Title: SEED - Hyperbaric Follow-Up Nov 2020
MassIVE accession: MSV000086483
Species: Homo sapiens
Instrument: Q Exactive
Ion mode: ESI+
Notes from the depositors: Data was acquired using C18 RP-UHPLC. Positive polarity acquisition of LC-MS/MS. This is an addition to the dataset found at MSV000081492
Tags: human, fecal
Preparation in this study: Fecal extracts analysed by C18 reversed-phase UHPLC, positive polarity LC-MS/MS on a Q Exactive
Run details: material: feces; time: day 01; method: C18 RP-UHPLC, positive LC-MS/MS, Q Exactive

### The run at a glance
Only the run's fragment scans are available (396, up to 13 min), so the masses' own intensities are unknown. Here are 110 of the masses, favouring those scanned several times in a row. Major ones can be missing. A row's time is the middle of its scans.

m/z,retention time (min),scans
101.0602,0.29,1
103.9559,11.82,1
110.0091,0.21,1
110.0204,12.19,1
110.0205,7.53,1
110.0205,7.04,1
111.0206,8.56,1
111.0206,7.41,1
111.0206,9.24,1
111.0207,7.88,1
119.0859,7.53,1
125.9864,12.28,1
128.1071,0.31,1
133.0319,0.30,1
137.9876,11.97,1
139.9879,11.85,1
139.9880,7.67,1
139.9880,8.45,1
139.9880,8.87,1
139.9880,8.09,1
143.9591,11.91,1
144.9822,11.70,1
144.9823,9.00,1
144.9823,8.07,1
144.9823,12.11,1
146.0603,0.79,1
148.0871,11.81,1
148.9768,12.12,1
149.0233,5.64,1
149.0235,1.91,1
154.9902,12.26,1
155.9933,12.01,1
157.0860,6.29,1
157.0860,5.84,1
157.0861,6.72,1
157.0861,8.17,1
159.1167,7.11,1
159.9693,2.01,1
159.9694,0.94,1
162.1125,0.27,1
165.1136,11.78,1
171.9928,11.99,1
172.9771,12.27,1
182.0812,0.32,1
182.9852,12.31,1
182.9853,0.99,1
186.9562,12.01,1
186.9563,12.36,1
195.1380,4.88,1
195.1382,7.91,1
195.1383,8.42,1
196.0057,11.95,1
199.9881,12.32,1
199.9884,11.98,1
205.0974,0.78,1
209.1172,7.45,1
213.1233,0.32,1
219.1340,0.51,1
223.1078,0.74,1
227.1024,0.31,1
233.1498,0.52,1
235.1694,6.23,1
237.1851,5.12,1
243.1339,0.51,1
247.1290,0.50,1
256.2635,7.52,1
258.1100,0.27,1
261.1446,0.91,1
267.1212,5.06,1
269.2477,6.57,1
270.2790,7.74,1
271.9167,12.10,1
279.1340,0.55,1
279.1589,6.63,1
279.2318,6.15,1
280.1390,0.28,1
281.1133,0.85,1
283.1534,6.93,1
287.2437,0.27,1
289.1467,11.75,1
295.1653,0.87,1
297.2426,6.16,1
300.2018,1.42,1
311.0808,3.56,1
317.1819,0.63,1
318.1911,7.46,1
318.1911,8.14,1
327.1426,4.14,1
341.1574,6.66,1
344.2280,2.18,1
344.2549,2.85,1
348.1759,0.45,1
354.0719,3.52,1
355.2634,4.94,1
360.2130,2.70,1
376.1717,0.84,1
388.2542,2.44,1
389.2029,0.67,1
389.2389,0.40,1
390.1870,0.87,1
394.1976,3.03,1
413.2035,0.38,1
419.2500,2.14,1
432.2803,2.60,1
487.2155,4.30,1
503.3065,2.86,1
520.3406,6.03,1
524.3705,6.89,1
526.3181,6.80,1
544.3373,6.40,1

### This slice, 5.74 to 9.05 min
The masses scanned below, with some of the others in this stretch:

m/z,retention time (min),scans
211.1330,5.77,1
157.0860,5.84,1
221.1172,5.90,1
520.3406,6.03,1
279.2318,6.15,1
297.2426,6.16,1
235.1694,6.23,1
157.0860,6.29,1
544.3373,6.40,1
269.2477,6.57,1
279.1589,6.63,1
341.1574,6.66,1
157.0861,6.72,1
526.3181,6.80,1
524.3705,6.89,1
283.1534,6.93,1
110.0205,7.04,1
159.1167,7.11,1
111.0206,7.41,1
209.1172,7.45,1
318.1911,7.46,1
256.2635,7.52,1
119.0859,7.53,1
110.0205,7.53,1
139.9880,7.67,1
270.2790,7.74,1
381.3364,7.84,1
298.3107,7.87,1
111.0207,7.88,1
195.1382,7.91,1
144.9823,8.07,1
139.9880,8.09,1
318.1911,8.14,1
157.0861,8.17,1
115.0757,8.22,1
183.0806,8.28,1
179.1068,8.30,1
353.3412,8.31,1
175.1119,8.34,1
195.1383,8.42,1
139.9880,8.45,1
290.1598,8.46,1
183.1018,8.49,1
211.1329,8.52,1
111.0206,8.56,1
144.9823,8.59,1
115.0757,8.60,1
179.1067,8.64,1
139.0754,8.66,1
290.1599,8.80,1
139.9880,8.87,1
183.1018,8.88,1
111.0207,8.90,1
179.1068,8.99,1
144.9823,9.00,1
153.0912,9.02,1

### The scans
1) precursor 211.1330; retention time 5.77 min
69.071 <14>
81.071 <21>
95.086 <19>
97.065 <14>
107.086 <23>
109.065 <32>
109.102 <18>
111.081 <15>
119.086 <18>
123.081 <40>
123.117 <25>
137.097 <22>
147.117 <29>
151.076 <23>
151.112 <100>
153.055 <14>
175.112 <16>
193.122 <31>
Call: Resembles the [M+H-H2O]+ spectrum of 2-(7-hydroxy-6-methyloctyl)-2H-furan-5-one (CC(O)C(C)CCCCCC1C=CC(=O)O1, m/z 209.1536); the precursor differs by +O -CH2. (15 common, 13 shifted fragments) That gives C12H19O3+. Treat the relationship as a lead only.
Fragment ions:
- 69.071: C5H9+
- 81.071: C6H9+
- 95.086: C7H11+
- 97.065: C6H9O+
- 107.086: C8H11+
- 109.065: C7H9O+
- 109.102: C8H13+
- 111.081: C7H11O+
- 119.086: C9H11+ (C3H8O3 lost)
- 123.081: C8H11O+ (C4H8O2 lost)
- 123.117: C9H15+ (C3H4O3 lost)
- 137.097: C9H13O+ (C3H6O2 lost)
- 147.117: C11H15+ (CH2O2 + H2O lost)
- 151.076: C9H11O2+ (C3H8O lost)
- 151.112: C10H15O+ (C2H4O2 lost)
- 175.112: C12H15O+ (2 H2O lost)
- 193.122: C12H17O2+ (H2O lost)

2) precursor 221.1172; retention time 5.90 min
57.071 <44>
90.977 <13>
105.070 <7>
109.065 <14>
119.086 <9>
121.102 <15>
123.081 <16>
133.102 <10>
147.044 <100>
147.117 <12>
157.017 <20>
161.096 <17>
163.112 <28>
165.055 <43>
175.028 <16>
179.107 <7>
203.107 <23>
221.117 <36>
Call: Ion C13H17O3+, likely [M+H]+ of C13H16O3; structure open. Estimated probability 0.97.
Fragment ions:
- 57.071: C4H9+
- 105.070: C8H9+
- 109.065: C7H9O+
- 119.086: C9H11+
- 121.102: C9H13+
- 123.081: C8H11O+ (C5H6O2 lost)
- 133.102: C10H13+ (C3H4O3 lost)
- 147.044: C9H7O2+ (C4H10O lost)
- 147.117: C11H15+ (C2H2O3 lost)
- 161.096: C11H13O+ (C2H4O2 lost)
- 163.112: C11H15O+ (C2H2O2 lost)
- 165.055: C9H9O3+ (C4H8 lost)
- 179.107: C11H15O2+ (C2H2O lost)
- 203.107: C13H15O2+ (H2O lost)
- 221.117: C13H17O3+ (precursor)

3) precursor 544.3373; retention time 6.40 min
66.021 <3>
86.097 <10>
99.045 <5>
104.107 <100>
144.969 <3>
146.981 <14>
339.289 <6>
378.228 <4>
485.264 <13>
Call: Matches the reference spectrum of LPC 18:1: C26H52NO7P, ion [M+Na]+.
Fragment ions:
- 86.097: C5H12N+
- 104.107: C5H14NO+
- 146.981: C2H5NaO4P+
- 339.289: C21H39O3+
- 485.264: C23H43NaO7P+ (C3H9N lost)

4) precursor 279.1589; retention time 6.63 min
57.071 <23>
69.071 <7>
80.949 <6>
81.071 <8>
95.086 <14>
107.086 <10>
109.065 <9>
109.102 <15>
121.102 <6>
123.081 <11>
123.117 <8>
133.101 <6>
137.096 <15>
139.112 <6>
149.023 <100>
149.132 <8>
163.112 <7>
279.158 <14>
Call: Ion C16H23O4+, likely [M+H]+ of C16H22O4; structure open. Estimated probability 1.00.
Fragment ions:
- 57.071: C4H9+
- 69.071: C5H9+
- 81.071: C6H9+
- 95.086: C7H11+
- 107.086: C8H11+
- 109.065: C7H9O+
- 109.102: C8H13+
- 121.102: C9H13+
- 123.081: C8H11O+
- 123.117: C9H15+
- 133.101: C10H13+
- 137.096: C9H13O+
- 139.112: C9H15O+
- 149.023: C8H5O3+
- 149.132: C11H17+
- 163.112: C11H15O+
- 279.158: C16H23O4+ (precursor)

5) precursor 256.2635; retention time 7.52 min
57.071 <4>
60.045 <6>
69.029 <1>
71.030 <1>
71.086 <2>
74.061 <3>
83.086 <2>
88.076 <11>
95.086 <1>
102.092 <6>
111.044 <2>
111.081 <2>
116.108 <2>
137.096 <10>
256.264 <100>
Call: Ion C16H34NO+, likely [M+H]+ of C16H33NO; structure open. Estimated probability 0.92.
Chance of each structure for C16H33NO [M+H]+:
- Palmitamide, CCCCCCCCCCCCCCCC(N)=O 0.44
- N-tetradecylacetamide, CCCCCCCCCCCCCCNC(C)=O 0.06
- not listed 0.50
Fragment ions:
- 57.071: C4H9+
- 60.045: C2H6NO+
- 71.086: C5H11+
- 74.061: C3H8NO+
- 83.086: C6H11+
- 88.076: C4H10NO+
- 95.086: C7H11+
- 102.092: C5H12NO+
- 111.081: C7H11O+
- 116.108: C6H14NO+
- 256.264: C16H34NO+ (precursor)

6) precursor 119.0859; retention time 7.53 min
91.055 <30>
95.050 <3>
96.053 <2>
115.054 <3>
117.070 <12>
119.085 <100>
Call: The ion is C9H11+. Estimated probability 0.92.
Fragment ions:
- 91.055: C7H7+ (C2H4 lost)
- 119.085: C9H11+ (precursor)

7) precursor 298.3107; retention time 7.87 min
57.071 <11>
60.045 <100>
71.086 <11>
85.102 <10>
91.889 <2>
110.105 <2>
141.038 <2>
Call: Ion C19H40NO+, likely [M+H]+ of C19H39NO; structure open. Estimated probability 0.97.
Chance of each structure for C19H39NO [M+H]+:
- N-heptadecan-2-ylacetamide, CCCCCCCCCCCCCCCC(C)NC(C)=O 0.10
- N-heptadecylacetamide, CCCCCCCCCCCCCCCCCNC(C)=O 0.05
- not listed 0.85
Fragment ions:
- 57.071: C4H9+
- 60.045: C2H6NO+
- 71.086: C5H11+
- 85.102: C6H13+

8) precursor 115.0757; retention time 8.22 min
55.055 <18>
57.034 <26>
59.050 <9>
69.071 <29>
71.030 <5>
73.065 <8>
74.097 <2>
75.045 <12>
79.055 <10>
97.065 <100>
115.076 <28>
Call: Ion C6H11O2+, likely [M+H]+ of C6H10O2; structure open. Estimated probability 0.98.
Chance of each structure for C6H10O2 [M+H]+:
- Hexane-2,5-dione, CC(=O)CCC(C)=O 0.19
- 4-hydroxyhex-4-en-2-one, CC=C(O)CC(C)=O 0.08
- 1-prop-1-en-2-yloxypropan-2-one, C=C(C)OCC(C)=O 0.04
- not listed 0.69
Fragment ions:
- 55.055: C4H7+ (C2H4O2 lost)
- 57.034: C3H5O+ (C3H6O lost)
- 59.050: C3H7O+ (C3H4O lost)
- 69.071: C5H9+ (CH2O2 lost)
- 73.065: C4H9O+ (C2H2O lost)
- 75.045: C3H7O2+ (C3H4 lost)
- 79.055: C6H7+ (2 H2O lost)
- 97.065: C6H9O+ (H2O lost)
- 115.076: C6H11O2+ (precursor)

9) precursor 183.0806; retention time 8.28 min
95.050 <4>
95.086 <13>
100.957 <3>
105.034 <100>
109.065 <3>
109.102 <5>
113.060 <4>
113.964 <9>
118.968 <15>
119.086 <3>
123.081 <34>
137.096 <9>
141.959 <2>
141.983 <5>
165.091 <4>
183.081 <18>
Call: [M+H]+ of C13H10O: Benzophenone, O=C(c1ccccc1)c1ccccc1. Estimated probability 0.94.
Chance of each structure for C13H10O [M+H]+:
- Benzophenone, O=C(c1ccccc1)c1ccccc1 0.94
- not listed 0.06
Fragment ions:
- 95.050: C6H7O+ (C7H4 lost)
- 105.034: C7H5O+ benzoyl
- 183.081: C13H11O+ (precursor)

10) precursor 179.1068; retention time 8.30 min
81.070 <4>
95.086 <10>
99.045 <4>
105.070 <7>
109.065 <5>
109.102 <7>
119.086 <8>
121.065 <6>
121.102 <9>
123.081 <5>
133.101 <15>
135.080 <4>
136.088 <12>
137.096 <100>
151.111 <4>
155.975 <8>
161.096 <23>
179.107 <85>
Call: Ion C11H15O2+, likely [M+H]+ of C11H14O2; structure open. Estimated probability 0.84.
Chance of each structure for C11H14O2 [M+H]+:
- 3-acetyl-2,4,4-trimethylcyclohexa-2,5-dien-1-one, CC(=O)C1=C(C)C(=O)C=CC1(C)C 0.16
- 2,6-dimethyl-6-(2-oxopropyl)cyclohexa-2,4-dien-1-one, CC(=O)CC1(C)C=CC=C(C)C1=O 0.10
- 5-acetyl-4,6,6-trimethylcyclohexa-2,4-dien-1-one, CC(=O)C1=C(C)C=CC(=O)C1(C)C 0.07
- not listed 0.67
Fragment ions:
- 81.070: C6H9+ (C5H6O2 lost)
- 95.086: C7H11+ (C4H4O2 lost)
- 99.045: C5H7O2+ (C6H8 lost)
- 105.070: C8H9+ (C3H6O2 lost)
- 109.065: C7H9O+ (C4H6O lost)
- 109.102: C8H13+ (C3H2O2 lost)
- 119.086: C9H11+ (C2H4O2 lost)
- 121.065: C8H9O+ (C3H6O lost)
- 121.102: C9H13+ (C2H2O2 lost)
- 123.081: C8H11O+ (C3H4O lost)
- 133.101: C10H13+ (CH2O2 lost)
- 136.088: C9H12O+•
- 137.096: C9H13O+ (C2H2O lost)
- 151.111: C10H15O+ (CO lost)
- 161.096: C11H13O+ (H2O lost)
- 179.107: C11H15O2+ (precursor)

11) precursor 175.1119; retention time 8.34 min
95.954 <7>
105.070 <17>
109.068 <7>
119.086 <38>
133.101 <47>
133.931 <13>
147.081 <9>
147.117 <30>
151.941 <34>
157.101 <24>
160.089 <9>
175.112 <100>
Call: The ion is C12H15O+. Estimated probability 1.00.
Fragment ions:
- 105.070: C8H9+ (C4H6O lost)
- 119.086: C9H11+ (C3H4O lost)
- 133.101: C10H13+ (C2H2O lost)
- 147.081: C10H11O+ (C2H4 lost)
- 147.117: C11H15+ (CO lost)
- 157.101: C12H13+ (H2O lost)
- 160.089: C11H12O+•
- 175.112: C12H15O+ (precursor)

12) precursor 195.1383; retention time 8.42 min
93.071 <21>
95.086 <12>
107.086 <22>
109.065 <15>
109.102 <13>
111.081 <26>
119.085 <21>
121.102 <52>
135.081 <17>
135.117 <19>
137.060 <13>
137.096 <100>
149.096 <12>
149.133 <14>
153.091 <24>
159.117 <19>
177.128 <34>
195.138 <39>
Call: The ion is C12H19O2+. Estimated probability 1.00.
Chance of each structure for C12H18O2 [M+H]+:
- 3,4,4-trimethyl-5-(2-oxopropyl)cyclohex-2-en-1-one, CC(=O)CC1CC(=O)C=C(C)C1(C)C 0.11
- 7,7-dimethyl-1-(2-oxopropyl)bicyclo[2.2.1]heptan-2-one, CC(=O)CC12CCC(CC1=O)C2(C)C 0.07
- not listed 0.82
Fragment ions:
- 93.071: C7H9+
- 95.086: C7H11+
- 107.086: C8H11+ (C4H8O2 lost)
- 109.065: C7H9O+ (C5H10O lost)
- 109.102: C8H13+ (C4H6O2 lost)
- 111.081: C7H11O+ (C5H8O lost)
- 119.085: C9H11+ (C3H8O2 lost)
- 121.102: C9H13+ (C3H6O2 lost)
- 135.081: C9H11O+ (C3H8O lost)
- 135.117: C10H15+ (C2H4O2 lost)
- 137.060: C8H9O2+ (C4H10 lost)
- 137.096: C9H13O+ (C3H6O lost)
- 149.096: C10H13O+ (C2H6O lost)
- 149.133: C11H17+ (CH2O2 lost)
- 153.091: C9H13O2+ (C3H6 lost)
- 159.117: C12H15+ (2 H2O lost)
- 177.128: C12H17O+ (H2O lost)
- 195.138: C12H19O2+ (precursor)

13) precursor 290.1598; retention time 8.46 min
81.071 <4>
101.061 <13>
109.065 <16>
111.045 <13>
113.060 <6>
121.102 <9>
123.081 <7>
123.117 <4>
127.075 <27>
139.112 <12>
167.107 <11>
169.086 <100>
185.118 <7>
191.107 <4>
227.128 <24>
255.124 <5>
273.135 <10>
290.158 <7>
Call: Ion C13H24NO6+, likely [M+NH4]+ of C13H20O6; structure open. Estimated probability 0.91.
Chance of each structure for C13H20O6 [M+NH4]+:
- 6,8-dioxotridecanedioic acid, O=C(O)CCCCC(=O)CC(=O)CCCCC(=O)O 0.05
- CCC1CC(=O)OC(C)CC(=O)OC(C)CC(=O)O1 0.03
- CC(C)(CC(=O)CC(=O)CC(C)(C)C(=O)O)C(=O)O (in silico) 0.03
- not listed 0.89
Fragment ions:
- 101.061: C5H9O2+
- 109.065: C7H9O+
- 111.045: C6H7O2+
- 113.060: C6H9O2+
- 121.102: C9H13+
- 123.081: C8H11O+
- 127.075: C7H11O2+
- 139.112: C9H15O+
- 167.107: C10H15O2+
- 169.086: C9H13O3+
- 185.118: C10H17O3+
- 227.128: C12H19O4+ (CH5NO2 lost)
- 255.124: C13H19O5+ (H2O + NH3 lost)
- 290.158: C13H24NO6+ (precursor)

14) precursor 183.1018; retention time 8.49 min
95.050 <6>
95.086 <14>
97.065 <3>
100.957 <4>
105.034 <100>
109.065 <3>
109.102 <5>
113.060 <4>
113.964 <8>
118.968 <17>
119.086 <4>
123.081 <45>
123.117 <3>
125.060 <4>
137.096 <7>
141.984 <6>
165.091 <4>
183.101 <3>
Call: Ion C10H15O3+, likely [M+H]+ of C10H14O3; structure open. Estimated probability 0.75.
Fragment ions:
- 95.050: C6H7O+ (C4H8O2 lost)
- 95.086: C7H11+ (C3H4O3 lost)
- 105.034: C7H5O+
- 109.102: C8H13+ (C2H2O3 lost)
- 123.081: C8H11O+ (C2H4O2 lost)
- 137.096: C9H13O+ (CH2O2 lost)
- 183.101: C10H15O3+ (precursor)

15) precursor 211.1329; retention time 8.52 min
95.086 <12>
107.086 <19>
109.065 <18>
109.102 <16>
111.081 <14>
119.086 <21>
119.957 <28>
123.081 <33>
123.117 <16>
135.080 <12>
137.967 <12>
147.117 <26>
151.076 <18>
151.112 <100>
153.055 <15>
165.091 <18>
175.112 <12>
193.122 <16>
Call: The ion is C12H19O3+. Estimated probability 1.00.
Fragment ions:
- 95.086: C7H11+
- 107.086: C8H11+
- 109.065: C7H9O+
- 109.102: C8H13+
- 111.081: C7H11O+
- 119.086: C9H11+ (C3H8O3 lost)
- 123.081: C8H11O+ (C4H8O2 lost)
- 123.117: C9H15+ (C3H4O3 lost)
- 135.080: C9H11O+ (C3H8O2 lost)
- 147.117: C11H15+ (CH2O2 + H2O lost)
- 151.076: C9H11O2+ (C3H8O lost)
- 151.112: C10H15O+ (C2H4O2 lost)
- 153.055: C8H9O3+ (C4H10 lost)
- 165.091: C10H13O2+ (C2H6O lost)
- 175.112: C12H15O+ (2 H2O lost)
- 193.122: C12H17O2+ (H2O lost)

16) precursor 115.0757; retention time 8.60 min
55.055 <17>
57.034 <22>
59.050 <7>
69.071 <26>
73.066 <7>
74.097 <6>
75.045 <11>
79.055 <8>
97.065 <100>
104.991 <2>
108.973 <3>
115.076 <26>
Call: Ion C6H11O2+, likely [M+H]+ of C6H10O2; structure open. Estimated probability 0.98.
Chance of each structure for C6H10O2 [M+H]+:
- Hexane-2,5-dione, CC(=O)CCC(C)=O 0.19
- 4-hydroxyhex-4-en-2-one, CC=C(O)CC(C)=O 0.08
- 1-prop-1-en-2-yloxypropan-2-one, C=C(C)OCC(C)=O 0.04
- not listed 0.69
Fragment ions:
- 55.055: C4H7+ (C2H4O2 lost)
- 57.034: C3H5O+ (C3H6O lost)
- 59.050: C3H7O+ (C3H4O lost)
- 69.071: C5H9+ (CH2O2 lost)
- 73.066: C4H9O+ (C2H2O lost)
- 75.045: C3H7O2+ (C3H4 lost)
- 79.055: C6H7+ (2 H2O lost)
- 97.065: C6H9O+ (H2O lost)
- 115.076: C6H11O2+ (precursor)

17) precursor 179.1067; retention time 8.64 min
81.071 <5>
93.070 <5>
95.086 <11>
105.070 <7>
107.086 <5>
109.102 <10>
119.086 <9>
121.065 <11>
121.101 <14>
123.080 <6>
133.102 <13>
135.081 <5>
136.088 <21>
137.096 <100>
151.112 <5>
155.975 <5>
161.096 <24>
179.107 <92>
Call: Ion C11H15O2+, likely [M+H]+ of C11H14O2; structure open. Estimated probability 0.84. Class: Organooxygen compounds.
Chance of each structure for C11H14O2 [M+H]+:
- 3-acetyl-2,4,4-trimethylcyclohexa-2,5-dien-1-one, CC(=O)C1=C(C)C(=O)C=CC1(C)C 0.16
- 2,6-dimethyl-6-(2-oxopropyl)cyclohexa-2,4-dien-1-one, CC(=O)CC1(C)C=CC=C(C)C1=O 0.10
- 5-acetyl-4,6,6-trimethylcyclohexa-2,4-dien-1-one, CC(=O)C1=C(C)C=CC(=O)C1(C)C 0.07
- not listed 0.67
Fragment ions:
- 81.071: C6H9+ (C5H6O2 lost)
- 93.070: C7H9+ (C4H6O2 lost)
- 95.086: C7H11+ (C4H4O2 lost)
- 105.070: C8H9+ (C3H6O2 lost)
- 107.086: C8H11+ (C3H4O2 lost)
- 109.102: C8H13+ (C3H2O2 lost)
- 119.086: C9H11+ (C2H4O2 lost)
- 121.065: C8H9O+ (C3H6O lost)
- 121.101: C9H13+ (C2H2O2 lost)
- 123.080: C8H11O+ (C3H4O lost)
- 133.102: C10H13+ (CH2O2 lost)
- 135.081: C9H11O+ (C2H4O lost)
- 136.088: C9H12O+•
- 137.096: C9H13O+ (C2H2O lost)
- 151.112: C10H15O+ (CO lost)
- 161.096: C11H13O+ (H2O lost)
- 179.107: C11H15O2+ (precursor)

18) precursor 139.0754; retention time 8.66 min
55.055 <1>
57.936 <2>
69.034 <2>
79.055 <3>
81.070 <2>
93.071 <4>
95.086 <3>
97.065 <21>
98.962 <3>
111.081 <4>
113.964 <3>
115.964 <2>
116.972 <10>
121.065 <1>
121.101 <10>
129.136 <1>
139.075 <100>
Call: The ion is C8H11O2+. Estimated probability 1.00.
Chance of each structure for C8H10O2 [M+H]+:
- 2-Acetyl-3,5-dimethylfuran, CC(=O)c1oc(C)cc1C 0.09
- 3-Acetyl-2,5-dimethylfuran, CC(=O)c1cc(C)oc1C 0.07
- 1-(4,5-dimethylfuran-2-yl)ethanone, CC(=O)c1cc(C)c(C)o1 0.04
- [(E)-hex-2-en-4-ynyl] acetate, CC#CC=CCOC(C)=O 0.03
- not listed 0.77
Fragment ions:
- 55.055: C4H7+ (C4H4O2 lost)
- 69.034: C4H5O+ (C4H6O lost)
- 79.055: C6H7+ (C2H4O2 lost)
- 81.070: C6H9+ (C2H2O2 lost)
- 93.071: C7H9+ (CH2O2 lost)
- 95.086: C7H11+ (CO2 lost)
- 97.065: C6H9O+ (C2H2O lost)
- 111.081: C7H11O+ (CO lost)
- 121.065: C8H9O+ (H2O lost)
- 139.075: C8H11O2+ (precursor)

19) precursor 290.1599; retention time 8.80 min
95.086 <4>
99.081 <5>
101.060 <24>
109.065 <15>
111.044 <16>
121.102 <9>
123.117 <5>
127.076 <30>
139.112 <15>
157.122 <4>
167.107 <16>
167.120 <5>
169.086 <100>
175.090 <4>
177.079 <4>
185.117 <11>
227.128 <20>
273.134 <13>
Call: The ion is C13H24NO6+. Estimated probability 0.99.
Fragment ions:
- 99.081: C6H11O+
- 101.060: C5H9O2+
- 109.065: C7H9O+
- 111.044: C6H7O2+
- 121.102: C9H13+
- 123.117: C9H15+
- 127.076: C7H11O2+
- 139.112: C9H15O+
- 157.122: C9H17O2+
- 167.107: C10H15O2+
- 169.086: C9H13O3+
- 185.117: C10H17O3+
- 227.128: C12H19O4+ (CH5NO2 lost)
- 273.134: C13H21O6+ (NH3 lost)

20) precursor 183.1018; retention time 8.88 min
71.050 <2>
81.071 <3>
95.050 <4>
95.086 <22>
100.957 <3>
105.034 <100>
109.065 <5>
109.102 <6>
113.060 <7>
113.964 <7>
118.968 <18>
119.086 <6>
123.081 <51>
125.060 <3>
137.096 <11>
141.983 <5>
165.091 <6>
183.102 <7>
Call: Ion C10H15O3+, likely [M+H]+ of C10H14O3; structure open. Estimated probability 0.75.
Fragment ions:
- 95.086: C7H11+ (C3H4O3 lost)
- 105.034: C7H5O+
- 109.065: C7H9O+ (C3H6O2 lost)
- 109.102: C8H13+ (C2H2O3 lost)
- 113.060: C6H9O2+ (C4H6O lost)
- 119.086: C9H11+ (CH2O2 + H2O lost)
- 123.081: C8H11O+ (C2H4O2 lost)
- 137.096: C9H13O+ (CH2O2 lost)
- 165.091: C10H13O2+ (H2O lost)
- 183.102: C10H15O3+ (precursor)

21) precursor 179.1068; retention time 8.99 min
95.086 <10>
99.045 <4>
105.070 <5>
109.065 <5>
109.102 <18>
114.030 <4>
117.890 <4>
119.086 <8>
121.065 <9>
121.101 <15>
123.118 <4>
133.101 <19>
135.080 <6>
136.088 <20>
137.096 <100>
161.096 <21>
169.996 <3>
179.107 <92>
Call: The ion is C11H15O2+. Estimated probability 1.00. Class: Organooxygen compounds.
Fragment ions:
- 95.086: C7H11+ (C4H4O2 lost)
- 105.070: C8H9+ (C3H6O2 lost)
- 109.065: C7H9O+ (C4H6O lost)
- 109.102: C8H13+ (C3H2O2 lost)
- 119.086: C9H11+ (C2H4O2 lost)
- 121.065: C8H9O+ (C3H6O lost)
- 121.101: C9H13+ (C2H2O2 lost)
- 123.118: C9H15+ (C2O2 lost)
- 133.101: C10H13+ (CH2O2 lost)
- 135.080: C9H11O+ (C2H4O lost)
- 136.088: C9H12O+•
- 137.096: C9H13O+ (C2H2O lost)
- 161.096: C11H13O+ (H2O lost)
- 179.107: C11H15O2+ (precursor)

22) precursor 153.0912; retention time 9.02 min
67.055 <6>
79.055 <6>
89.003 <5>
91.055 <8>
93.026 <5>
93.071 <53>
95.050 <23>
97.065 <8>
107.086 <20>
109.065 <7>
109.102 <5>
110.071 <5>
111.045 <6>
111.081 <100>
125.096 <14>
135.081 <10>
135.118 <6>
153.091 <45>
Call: The ion is C9H13O2+. Estimated probability 1.00.
Fragment ions:
- 67.055: C5H7+ (C4H6O2 lost)
- 79.055: C6H7+ (C3H6O2 lost)
- 91.055: C7H7+ (C2H6O2 lost)
- 93.071: C7H9+ (C2H4O2 lost)
- 95.050: C6H7O+ (C3H6O lost)
- 97.065: C6H9O+ (C3H4O lost)
- 107.086: C8H11+ (CH2O2 lost)
- 109.065: C7H9O+ (C2H4O lost)
- 109.102: C8H13+ (CO2 lost)
- 111.045: C6H7O2+ (C3H6 lost)
- 111.081: C7H11O+ (C2H2O lost)
- 125.096: C8H13O+ (CO lost)
- 135.081: C9H11O+ (H2O lost)
- 153.091: C9H13O2+ (precursor)

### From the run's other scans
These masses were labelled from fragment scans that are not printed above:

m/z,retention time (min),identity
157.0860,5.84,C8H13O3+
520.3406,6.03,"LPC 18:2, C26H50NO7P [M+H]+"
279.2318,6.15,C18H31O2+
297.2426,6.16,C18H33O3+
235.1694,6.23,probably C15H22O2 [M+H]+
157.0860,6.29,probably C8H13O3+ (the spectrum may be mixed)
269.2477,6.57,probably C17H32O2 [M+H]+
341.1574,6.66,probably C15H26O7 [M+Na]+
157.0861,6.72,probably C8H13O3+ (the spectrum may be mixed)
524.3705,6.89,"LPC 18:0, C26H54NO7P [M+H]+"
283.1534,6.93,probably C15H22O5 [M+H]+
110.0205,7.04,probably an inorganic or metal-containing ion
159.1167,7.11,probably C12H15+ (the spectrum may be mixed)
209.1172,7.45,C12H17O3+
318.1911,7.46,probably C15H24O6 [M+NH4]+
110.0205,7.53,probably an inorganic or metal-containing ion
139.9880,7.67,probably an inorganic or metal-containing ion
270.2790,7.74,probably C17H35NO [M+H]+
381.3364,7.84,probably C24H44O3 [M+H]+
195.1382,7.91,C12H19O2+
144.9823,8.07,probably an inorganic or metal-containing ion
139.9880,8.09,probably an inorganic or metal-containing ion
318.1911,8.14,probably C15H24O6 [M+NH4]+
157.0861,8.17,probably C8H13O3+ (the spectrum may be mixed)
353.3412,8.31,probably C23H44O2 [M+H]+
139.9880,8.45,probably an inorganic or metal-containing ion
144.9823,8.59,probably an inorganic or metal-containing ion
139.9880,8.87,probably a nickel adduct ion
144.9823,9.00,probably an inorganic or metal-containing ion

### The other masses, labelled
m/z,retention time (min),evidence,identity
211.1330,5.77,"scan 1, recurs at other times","C12H19O3+ (perhaps background, or a peak's tail)"
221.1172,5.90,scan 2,probably C13H16O3 [M+H]+
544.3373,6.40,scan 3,"putatively LPC 18:1, C26H52NO7P [M+Na]+"
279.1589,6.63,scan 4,probably C16H22O4 [M+H]+
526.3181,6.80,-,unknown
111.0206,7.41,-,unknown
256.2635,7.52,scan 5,probably C16H33NO [M+H]+
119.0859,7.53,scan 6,C9H11+
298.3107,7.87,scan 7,probably C19H39NO [M+H]+
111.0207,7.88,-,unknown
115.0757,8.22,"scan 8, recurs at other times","probably C6H10O2 [M+H]+ (perhaps background, or a peak's tail)"
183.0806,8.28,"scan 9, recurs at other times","Benzophenone, C13H10O [M+H]+, usually a lab contaminant (perhaps background, or a peak's tail)"
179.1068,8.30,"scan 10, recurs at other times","probably C11H14O2 [M+H]+ (perhaps background, or a peak's tail)"
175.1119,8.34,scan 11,C12H15O+
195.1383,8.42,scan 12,C12H19O2+
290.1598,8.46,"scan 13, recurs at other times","probably C13H20O6 [M+NH4]+ (perhaps background, or a peak's tail)"
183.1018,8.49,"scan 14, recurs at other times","probably C10H14O3 [M+H]+ (perhaps background, or a peak's tail)"
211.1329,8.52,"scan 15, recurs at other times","C12H19O3+ (perhaps background, or a peak's tail)"
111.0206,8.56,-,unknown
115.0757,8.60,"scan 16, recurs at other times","probably C6H10O2 [M+H]+ (perhaps background, or a peak's tail)"
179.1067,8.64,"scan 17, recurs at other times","probably C11H14O2 [M+H]+ (perhaps background, or a peak's tail)"
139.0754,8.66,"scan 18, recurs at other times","C8H11O2+ (perhaps background, or a peak's tail)"
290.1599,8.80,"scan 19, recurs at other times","C13H24NO6+ (perhaps background, or a peak's tail)"
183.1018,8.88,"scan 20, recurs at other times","probably C10H14O3 [M+H]+ (perhaps background, or a peak's tail)"
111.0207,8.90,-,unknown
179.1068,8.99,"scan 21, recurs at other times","C11H15O2+ (perhaps background, or a peak's tail)"
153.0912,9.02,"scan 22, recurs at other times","C9H13O2+ (perhaps background, or a peak's tail)"